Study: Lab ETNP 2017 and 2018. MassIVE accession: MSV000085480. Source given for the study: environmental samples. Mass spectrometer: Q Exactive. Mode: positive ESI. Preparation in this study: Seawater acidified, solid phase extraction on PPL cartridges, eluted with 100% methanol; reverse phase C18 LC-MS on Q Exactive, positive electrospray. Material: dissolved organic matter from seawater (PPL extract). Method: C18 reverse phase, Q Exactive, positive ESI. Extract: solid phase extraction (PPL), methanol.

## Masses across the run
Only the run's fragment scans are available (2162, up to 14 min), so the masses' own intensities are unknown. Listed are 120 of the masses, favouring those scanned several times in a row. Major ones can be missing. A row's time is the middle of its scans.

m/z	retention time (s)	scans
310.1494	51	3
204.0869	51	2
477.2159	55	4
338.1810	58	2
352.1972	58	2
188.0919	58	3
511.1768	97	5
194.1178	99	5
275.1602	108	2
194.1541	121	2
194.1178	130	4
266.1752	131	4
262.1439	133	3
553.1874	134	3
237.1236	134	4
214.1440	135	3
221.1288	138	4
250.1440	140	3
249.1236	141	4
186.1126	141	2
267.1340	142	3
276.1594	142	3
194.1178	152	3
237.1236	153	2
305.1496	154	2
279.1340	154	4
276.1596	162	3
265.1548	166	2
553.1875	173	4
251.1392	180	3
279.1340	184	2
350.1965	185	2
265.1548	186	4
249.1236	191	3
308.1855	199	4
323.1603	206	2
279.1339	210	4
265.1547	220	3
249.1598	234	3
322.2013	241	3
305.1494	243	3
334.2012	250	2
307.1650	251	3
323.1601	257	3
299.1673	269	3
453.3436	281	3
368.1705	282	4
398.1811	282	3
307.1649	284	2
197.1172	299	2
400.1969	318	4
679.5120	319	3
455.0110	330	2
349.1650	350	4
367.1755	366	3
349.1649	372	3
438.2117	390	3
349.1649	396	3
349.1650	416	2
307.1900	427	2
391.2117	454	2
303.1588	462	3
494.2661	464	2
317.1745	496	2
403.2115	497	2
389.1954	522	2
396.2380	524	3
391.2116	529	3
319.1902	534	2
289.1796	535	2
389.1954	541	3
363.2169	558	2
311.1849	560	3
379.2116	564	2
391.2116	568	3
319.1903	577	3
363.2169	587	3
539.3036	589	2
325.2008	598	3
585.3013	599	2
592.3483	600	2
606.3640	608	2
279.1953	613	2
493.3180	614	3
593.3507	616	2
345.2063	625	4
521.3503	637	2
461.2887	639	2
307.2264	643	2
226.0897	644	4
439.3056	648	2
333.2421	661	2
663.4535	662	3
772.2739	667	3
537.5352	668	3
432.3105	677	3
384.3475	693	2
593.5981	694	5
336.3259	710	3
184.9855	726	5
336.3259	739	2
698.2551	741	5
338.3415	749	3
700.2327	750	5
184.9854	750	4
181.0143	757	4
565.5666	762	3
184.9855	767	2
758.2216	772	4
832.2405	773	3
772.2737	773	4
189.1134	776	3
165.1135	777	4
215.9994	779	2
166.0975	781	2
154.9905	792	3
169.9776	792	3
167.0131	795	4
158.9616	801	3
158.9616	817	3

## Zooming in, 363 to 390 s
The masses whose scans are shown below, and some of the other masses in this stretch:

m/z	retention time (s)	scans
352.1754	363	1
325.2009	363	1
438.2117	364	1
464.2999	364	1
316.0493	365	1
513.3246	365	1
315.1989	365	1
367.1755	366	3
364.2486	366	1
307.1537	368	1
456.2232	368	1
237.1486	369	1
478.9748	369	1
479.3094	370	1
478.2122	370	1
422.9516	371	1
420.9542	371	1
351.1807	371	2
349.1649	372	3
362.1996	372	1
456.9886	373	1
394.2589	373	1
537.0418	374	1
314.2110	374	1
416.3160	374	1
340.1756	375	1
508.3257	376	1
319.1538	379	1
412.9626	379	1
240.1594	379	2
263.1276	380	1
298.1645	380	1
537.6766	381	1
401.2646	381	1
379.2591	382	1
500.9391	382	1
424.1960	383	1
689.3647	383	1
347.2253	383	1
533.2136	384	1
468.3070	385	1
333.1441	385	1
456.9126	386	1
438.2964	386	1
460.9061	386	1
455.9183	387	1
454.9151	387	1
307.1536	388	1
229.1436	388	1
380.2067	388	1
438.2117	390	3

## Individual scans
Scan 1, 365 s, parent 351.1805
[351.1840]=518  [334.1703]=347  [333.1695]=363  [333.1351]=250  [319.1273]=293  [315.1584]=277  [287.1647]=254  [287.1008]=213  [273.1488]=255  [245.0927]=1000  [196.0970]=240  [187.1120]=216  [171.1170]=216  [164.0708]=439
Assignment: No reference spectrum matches. No confident formula. Mass differences fit H2O to 333.1695, 2 H2O to 315.1584, CH2O2 + H2O to 287.1647, C6H12O6 to 171.1170. Low-mass fragments fit 171.1170 C13H15+.

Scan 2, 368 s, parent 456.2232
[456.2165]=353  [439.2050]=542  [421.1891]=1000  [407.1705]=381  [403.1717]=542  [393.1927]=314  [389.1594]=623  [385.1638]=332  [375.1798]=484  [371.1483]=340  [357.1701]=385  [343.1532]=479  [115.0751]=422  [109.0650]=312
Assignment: C22H34NO9+; most likely C22H30O9 as [M+NH4]+. No structure assigned.
Peak assignments:
  109.0650 C7H9O+
  115.0751 C6H11O2+
  343.1532 C20H23O5+
  357.1701 C21H25O5+
  371.1483 C21H23O6+
  375.1798 C21H27O6+
  385.1638 C22H25O6+
  389.1594 C21H25O7+
  393.1927 C21H29O7+ (loss of CH5NO2)
  407.1705 C21H27O8+

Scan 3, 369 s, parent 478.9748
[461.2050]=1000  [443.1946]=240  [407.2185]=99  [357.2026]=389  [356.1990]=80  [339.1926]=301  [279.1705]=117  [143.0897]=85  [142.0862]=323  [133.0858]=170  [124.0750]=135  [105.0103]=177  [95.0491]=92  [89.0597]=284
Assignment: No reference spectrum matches. No confident formula. Low-mass fragments fit 142.0862 C7H12NO2+, 95.0491 C6H7O+, 89.0597 C4H9O2+. Possible markers: 89.0597 (polyethylene glycol unit).

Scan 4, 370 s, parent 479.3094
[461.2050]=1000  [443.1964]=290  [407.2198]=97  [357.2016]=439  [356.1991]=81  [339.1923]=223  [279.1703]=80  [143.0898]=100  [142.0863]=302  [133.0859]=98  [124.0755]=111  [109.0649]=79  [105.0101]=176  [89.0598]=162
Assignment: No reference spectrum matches. No confident formula. Low-mass fragments fit 142.0863 C7H12NO2+, 109.0649 C7H9O+, 89.0598 C4H9O2+. Possible markers: 89.0598 (polyethylene glycol unit).

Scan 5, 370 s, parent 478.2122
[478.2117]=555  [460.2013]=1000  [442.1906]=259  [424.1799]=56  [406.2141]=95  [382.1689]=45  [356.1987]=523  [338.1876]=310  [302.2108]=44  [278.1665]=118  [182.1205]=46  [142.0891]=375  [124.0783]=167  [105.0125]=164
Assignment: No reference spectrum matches. No confident formula. Mass differences fit H2O to 460.2013, 2 H2O to 442.1906.

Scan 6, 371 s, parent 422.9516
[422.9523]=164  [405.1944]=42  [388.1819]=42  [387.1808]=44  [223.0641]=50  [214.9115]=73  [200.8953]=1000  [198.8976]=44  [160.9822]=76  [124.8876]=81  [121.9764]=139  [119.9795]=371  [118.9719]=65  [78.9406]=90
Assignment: Reads as inorganic or metal-containing ion.

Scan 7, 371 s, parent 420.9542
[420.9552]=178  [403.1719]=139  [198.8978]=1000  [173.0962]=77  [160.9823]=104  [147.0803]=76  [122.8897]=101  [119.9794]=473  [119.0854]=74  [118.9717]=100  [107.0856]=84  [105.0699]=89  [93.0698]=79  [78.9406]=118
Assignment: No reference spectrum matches. No confident formula. Low-mass fragments fit 119.0854 C9H11+, 107.0856 C8H11+, 105.0699 C8H9+, 93.0698 C7H9+.

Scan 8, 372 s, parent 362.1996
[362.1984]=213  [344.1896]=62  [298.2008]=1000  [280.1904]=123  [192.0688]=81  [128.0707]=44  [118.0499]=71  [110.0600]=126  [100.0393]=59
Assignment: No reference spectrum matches. Ranked ion formulas (unconfirmed): C17H32NO5S+ 0.86. If right, neutral C17H31NO5S, [M+H]+. Assuming C17H32NO5S+: assigned ions: 344.1896 C17H30NO4S+, 298.2008 C16H28NO4+, 280.1904 C16H26NO3+, 192.0688 C7H14NO3S+, 128.0707 C6H10NO2+, 118.0499 C4H8NO3+, 110.0600 C6H8NO+, 100.0393 C4H6NO2+.

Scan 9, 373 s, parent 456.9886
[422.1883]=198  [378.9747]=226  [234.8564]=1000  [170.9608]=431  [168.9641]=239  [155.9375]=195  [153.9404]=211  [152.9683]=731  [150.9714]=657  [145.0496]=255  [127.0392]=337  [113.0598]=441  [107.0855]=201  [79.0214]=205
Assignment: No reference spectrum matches. No confident formula. Low-mass fragments fit 127.0392 C6H7O3+, 113.0598 C6H9O2+, 107.0855 C8H11+.

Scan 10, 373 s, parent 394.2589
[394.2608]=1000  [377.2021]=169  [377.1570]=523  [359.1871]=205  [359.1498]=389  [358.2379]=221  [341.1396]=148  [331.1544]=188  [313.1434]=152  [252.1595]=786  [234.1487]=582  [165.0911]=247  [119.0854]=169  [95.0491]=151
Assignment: Best ion formula, uncertain: C22H36NO5+.
Peak assignments:
  95.0491 C6H7O+
  119.0854 C9H11+
  165.0911 C10H13O2+
  234.1487 C14H20NO2+
  252.1595 C14H22NO3+
  358.2379 C22H32NO3+ (loss of 2 H2O)
  394.2608 C22H36NO5+ (precursor)

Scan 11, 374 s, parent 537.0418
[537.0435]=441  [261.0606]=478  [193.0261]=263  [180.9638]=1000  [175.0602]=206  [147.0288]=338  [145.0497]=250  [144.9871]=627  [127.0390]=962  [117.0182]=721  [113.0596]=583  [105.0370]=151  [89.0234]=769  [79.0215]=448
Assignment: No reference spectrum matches. No confident formula. Low-mass fragments fit 127.0390 C6H7O3+, 113.0596 C6H9O2+, 89.0234 C3H5O3+.

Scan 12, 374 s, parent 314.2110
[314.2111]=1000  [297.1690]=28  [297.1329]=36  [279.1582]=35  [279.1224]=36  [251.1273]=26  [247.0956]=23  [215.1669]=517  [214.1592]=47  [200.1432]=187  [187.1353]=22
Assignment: C20H28NO2+; most likely C20H27NO2 as [M+H]+. No structure assigned.
Peak assignments:
  200.1432 C14H18N+
  214.1592 C15H20N+
  215.1669 C15H21N+•
  314.2111 C20H28NO2+ (precursor)

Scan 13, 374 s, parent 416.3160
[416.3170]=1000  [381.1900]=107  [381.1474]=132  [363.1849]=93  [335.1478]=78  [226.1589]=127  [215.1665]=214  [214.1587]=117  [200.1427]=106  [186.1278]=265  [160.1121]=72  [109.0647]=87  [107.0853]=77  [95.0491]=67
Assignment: Best ion formula, uncertain: C26H42NO3+. A better scan would help confirm this.
Peak assignments:
  95.0491 C6H7O+
  107.0853 C8H11+
  109.0647 C7H9O+
  160.1121 C11H14N+
  186.1278 C13H16N+
  200.1427 C14H18N+
  214.1587 C15H20N+
  215.1665 C15H21N+•
  226.1589 C16H20N+
  416.3170 C26H42NO3+ (precursor)

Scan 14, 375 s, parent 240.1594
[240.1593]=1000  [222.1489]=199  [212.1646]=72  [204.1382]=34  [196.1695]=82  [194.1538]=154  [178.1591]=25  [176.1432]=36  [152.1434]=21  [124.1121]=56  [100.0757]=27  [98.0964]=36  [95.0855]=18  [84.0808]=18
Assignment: Composition C13H22NO3+; not identified further.
Peak assignments:
  84.0808 C5H10N+
  95.0855 C7H11+
  98.0964 C6H12N+
  100.0757 C5H10NO+
  124.1121 C8H14N+
  152.1434 C10H18N+ (loss of C3H4O3)
  176.1432 C12H18N+ (loss of CH2O2 + H2O)
  178.1591 C12H20N+ (loss of CH2O3)
  194.1538 C12H20NO+ (loss of CH2O2)
  196.1695 C12H22NO+ (loss of CO2)
  204.1382 C13H18NO+ (loss of 2 H2O)
  212.1646 C12H22NO2+ (loss of CO)
  222.1489 C13H20NO2+ (loss of H2O)
  240.1593 C13H22NO3+ (precursor)

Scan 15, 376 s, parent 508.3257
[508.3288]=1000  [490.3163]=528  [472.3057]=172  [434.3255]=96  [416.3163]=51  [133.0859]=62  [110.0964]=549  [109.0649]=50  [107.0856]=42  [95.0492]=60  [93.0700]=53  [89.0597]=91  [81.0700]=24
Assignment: Composition C28H46NO7+; not identified further.
Peak assignments:
  81.0700 C6H9+
  93.0700 C7H9+
  95.0492 C6H7O+
  107.0856 C8H11+
  109.0649 C7H9O+
  110.0964 C7H12N+
  416.3163 C26H42NO3+ (loss of C2H4O4)
  434.3255 C26H44NO4+ (loss of C2H2O3)
  472.3057 C28H42NO5+ (loss of 2 H2O)
  490.3163 C28H44NO6+ (loss of H2O)
  508.3288 C28H46NO7+ (precursor)

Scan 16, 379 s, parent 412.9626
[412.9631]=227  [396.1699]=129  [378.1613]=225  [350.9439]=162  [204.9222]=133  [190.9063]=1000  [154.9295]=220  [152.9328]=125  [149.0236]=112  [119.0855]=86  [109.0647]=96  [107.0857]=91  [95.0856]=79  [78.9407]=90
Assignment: Reads as inorganic or metal-containing ion.

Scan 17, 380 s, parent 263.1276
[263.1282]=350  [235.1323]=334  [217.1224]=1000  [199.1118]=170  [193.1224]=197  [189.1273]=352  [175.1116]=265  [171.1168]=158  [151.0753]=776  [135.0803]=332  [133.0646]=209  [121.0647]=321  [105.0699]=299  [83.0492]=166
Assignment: Composition C15H19O4+; not identified further.
Peak assignments:
  83.0492 C5H7O+
  105.0699 C8H9+
  121.0647 C8H9O+
  133.0646 C9H9O+
  151.0753 C9H11O2+
  171.1168 C13H15+ (loss of C2H4O4)
  175.1116 C12H15O+ (loss of C3H4O3)
  189.1273 C13H17O+ (loss of C2H2O3)
  193.1224 C12H17O2+ (loss of C3H2O2)
  199.1118 C14H15O+ (loss of CH2O2 + H2O)
  217.1224 C14H17O2+ (loss of CH2O2)
  235.1323 C14H19O3+ (loss of CO)
  263.1282 C15H19O4+ (precursor)

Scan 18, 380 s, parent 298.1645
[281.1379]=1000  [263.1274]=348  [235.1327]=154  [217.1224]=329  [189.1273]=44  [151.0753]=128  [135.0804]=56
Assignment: C15H24NO5+; most likely C15H20O5 as [M+NH4]+. No structure assigned.
Peak assignments:
  151.0753 C9H11O2+
  189.1273 C13H17O+
  217.1224 C14H17O2+
  235.1327 C14H19O3+ (loss of CH5NO2)
  263.1274 C15H19O4+ (loss of H2O + NH3)
  281.1379 C15H21O5+ (loss of NH3)

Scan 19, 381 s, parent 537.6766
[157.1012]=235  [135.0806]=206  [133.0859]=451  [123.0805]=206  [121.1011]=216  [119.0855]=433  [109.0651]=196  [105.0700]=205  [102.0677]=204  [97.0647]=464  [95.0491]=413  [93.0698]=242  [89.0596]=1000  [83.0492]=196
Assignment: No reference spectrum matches. No confident formula. Low-mass fragments fit 157.1012 C12H13+, 123.0805 C8H11O+, 119.0855 C9H11+, 109.0651 C7H9O+, 105.0700 C8H9+, 97.0647 C6H9O+, 95.0491 C6H7O+, 93.0698 C7H9+, 89.0596 C4H9O2+, 83.0492 C5H7O+. Possible markers: 89.0596 (polyethylene glycol unit).

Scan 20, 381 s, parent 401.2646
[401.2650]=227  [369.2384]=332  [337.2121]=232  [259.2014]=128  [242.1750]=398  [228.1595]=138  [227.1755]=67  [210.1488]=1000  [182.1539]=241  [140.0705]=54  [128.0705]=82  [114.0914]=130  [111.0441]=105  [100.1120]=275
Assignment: C20H37N2O6+; most likely C20H36N2O6 as [M+H]+. No structure assigned.
Structure candidates for C20H36N2O6 [M+H]+, most likely first:
  COC(=O)CCCCC(=O)NCCCCCCNC(=O)CCCCC(=O)OC (24%)
  O=C(O)CCCCCC(=O)NCCCCCCNC(=O)CCCCCC(=O)O (3%)
  other (73%)
Peak assignments:
  100.1120 C6H14N+
  111.0441 C6H7O2+
  114.0914 C6H12NO+
  128.0705 C6H10NO2+
  140.0705 C7H10NO2+
  182.1539 C11H20NO+
  210.1488 C12H20NO2+
  227.1755 C12H23N2O2+
  228.1595 C12H22NO3+
  242.1750 C13H24NO3+
  259.2014 C13H27N2O3+
  337.2121 C18H29N2O4+
  369.2384 C19H33N2O5+ (loss of CH4O)
  401.2650 C20H37N2O6+ (precursor)

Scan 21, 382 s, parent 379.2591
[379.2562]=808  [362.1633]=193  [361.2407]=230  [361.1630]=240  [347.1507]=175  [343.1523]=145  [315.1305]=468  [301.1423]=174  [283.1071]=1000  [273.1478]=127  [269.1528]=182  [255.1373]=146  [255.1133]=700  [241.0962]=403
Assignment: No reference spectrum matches. No confident formula.

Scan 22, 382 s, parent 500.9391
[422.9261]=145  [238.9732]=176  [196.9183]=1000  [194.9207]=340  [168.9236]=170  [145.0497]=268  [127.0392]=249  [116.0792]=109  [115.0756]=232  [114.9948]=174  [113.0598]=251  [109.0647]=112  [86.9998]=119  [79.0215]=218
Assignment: Reads as inorganic or metal-containing ion.

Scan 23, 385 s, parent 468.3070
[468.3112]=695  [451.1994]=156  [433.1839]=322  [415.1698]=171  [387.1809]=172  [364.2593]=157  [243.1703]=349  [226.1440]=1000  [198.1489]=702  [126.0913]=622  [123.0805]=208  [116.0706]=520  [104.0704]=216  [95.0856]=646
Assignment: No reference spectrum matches. Ranked ion formulas (unconfirmed): C24H42N3O6+ 0.29. Low-mass fragments fit 126.0913 C7H12NO+, 123.0805 C8H11O+, 116.0706 C5H10NO2+, 104.0704 C4H10NO2+, 95.0856 C7H11+.

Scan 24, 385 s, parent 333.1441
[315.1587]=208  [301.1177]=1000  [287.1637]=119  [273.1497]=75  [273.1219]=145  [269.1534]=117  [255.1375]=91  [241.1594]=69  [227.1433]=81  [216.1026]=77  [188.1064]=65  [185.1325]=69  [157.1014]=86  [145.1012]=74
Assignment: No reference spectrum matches. Ranked ion formulas (unconfirmed): C17H21N2O5+ 0.15. Mass differences fit CH4O to 301.1177, C2H4O2 to 273.1219. Low-mass fragments fit 157.1014 C12H13+.

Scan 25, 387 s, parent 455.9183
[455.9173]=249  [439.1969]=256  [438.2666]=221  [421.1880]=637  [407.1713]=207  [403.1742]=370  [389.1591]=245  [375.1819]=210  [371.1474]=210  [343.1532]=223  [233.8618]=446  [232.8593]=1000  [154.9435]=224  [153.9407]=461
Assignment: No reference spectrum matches. No confident formula.

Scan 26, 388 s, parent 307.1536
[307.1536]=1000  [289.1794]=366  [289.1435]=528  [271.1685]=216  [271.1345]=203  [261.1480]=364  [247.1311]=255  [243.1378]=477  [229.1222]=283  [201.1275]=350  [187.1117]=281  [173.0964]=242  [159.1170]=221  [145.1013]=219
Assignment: Composition C17H23O5+; not identified further.
Peak assignments:
  159.1170 C12H15+
  173.0964 C12H13O+
  187.1117 C13H15O+
  201.1275 C14H17O+
  229.1222 C15H17O2+ (loss of C2H6O3)
  243.1378 C16H19O2+ (loss of CH2O2 + H2O)
  261.1480 C16H21O3+ (loss of CH2O2)
  289.1435 C17H21O4+ (loss of H2O)
  307.1536 C17H23O5+ (precursor)

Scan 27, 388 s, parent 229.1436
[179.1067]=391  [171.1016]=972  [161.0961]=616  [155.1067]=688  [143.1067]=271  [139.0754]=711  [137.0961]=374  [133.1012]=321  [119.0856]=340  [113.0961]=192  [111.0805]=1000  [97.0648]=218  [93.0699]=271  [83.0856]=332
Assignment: C12H21O4+; most likely C12H20O4 as [M+H]+. No structure assigned.
Peak assignments:
  83.0856 C6H11+
  93.0699 C7H9+
  97.0648 C6H9O+
  111.0805 C7H11O+
  113.0961 C7H13O+
  119.0856 C9H11+
  137.0961 C9H13O+ (loss of C3H8O3)
  139.0754 C8H11O2+ (loss of C4H10O2)
  143.1067 C8H15O2+ (loss of C4H6O2)
  155.1067 C9H15O2+ (loss of C3H6O2)
  161.0961 C11H13O+
  171.1016 C9H15O3+ (loss of C3H6O)
  179.1067 C11H15O2+

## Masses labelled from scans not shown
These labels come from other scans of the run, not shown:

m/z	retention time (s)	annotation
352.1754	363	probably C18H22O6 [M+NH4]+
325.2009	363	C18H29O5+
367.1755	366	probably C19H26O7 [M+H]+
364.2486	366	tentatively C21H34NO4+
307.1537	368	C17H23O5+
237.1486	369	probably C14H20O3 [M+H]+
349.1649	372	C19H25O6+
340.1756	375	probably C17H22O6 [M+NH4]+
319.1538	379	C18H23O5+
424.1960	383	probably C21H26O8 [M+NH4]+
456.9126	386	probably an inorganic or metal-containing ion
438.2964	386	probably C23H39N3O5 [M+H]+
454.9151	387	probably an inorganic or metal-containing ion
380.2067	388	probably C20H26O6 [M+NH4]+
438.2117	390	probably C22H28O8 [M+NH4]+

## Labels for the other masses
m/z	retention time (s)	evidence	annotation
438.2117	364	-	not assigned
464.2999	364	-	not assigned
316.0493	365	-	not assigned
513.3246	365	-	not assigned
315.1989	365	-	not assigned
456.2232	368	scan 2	probably C22H30O9 [M+NH4]+
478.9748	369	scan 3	not assigned
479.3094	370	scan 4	not assigned
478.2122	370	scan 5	not assigned
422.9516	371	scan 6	probably an inorganic or metal-containing ion
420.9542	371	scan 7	not assigned
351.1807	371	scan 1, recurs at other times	not assigned (perhaps background, or a peak's tail)
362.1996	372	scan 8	not assigned
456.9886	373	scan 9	not assigned
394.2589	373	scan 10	tentatively C22H36NO5+
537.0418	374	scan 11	not assigned
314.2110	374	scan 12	probably C20H27NO2 [M+H]+
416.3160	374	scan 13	tentatively C26H42NO3+
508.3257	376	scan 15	C28H46NO7+
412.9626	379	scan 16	probably an inorganic or metal-containing ion
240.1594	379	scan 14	C13H22NO3+
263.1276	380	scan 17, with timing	probably [M+H-H2O]+ of the molecule that gives 298.1645 (C15H20O5)
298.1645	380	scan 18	probably C15H20O5 [M+NH4]+
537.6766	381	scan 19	not assigned
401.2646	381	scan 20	probably C20H36N2O6 [M+H]+
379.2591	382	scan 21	not assigned
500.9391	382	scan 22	probably an inorganic or metal-containing ion
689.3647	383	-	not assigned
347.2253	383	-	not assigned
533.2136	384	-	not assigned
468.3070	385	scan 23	not assigned
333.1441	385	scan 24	not assigned
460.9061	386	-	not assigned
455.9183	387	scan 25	not assigned
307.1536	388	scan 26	C17H23O5+
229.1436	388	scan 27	probably C12H20O4 [M+H]+

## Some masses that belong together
- At 380 s, 2 masses probably come from one molecule, C15H20O5: 298.1645 [M+NH4]+ and 263.1276 [M+H-H2O]+.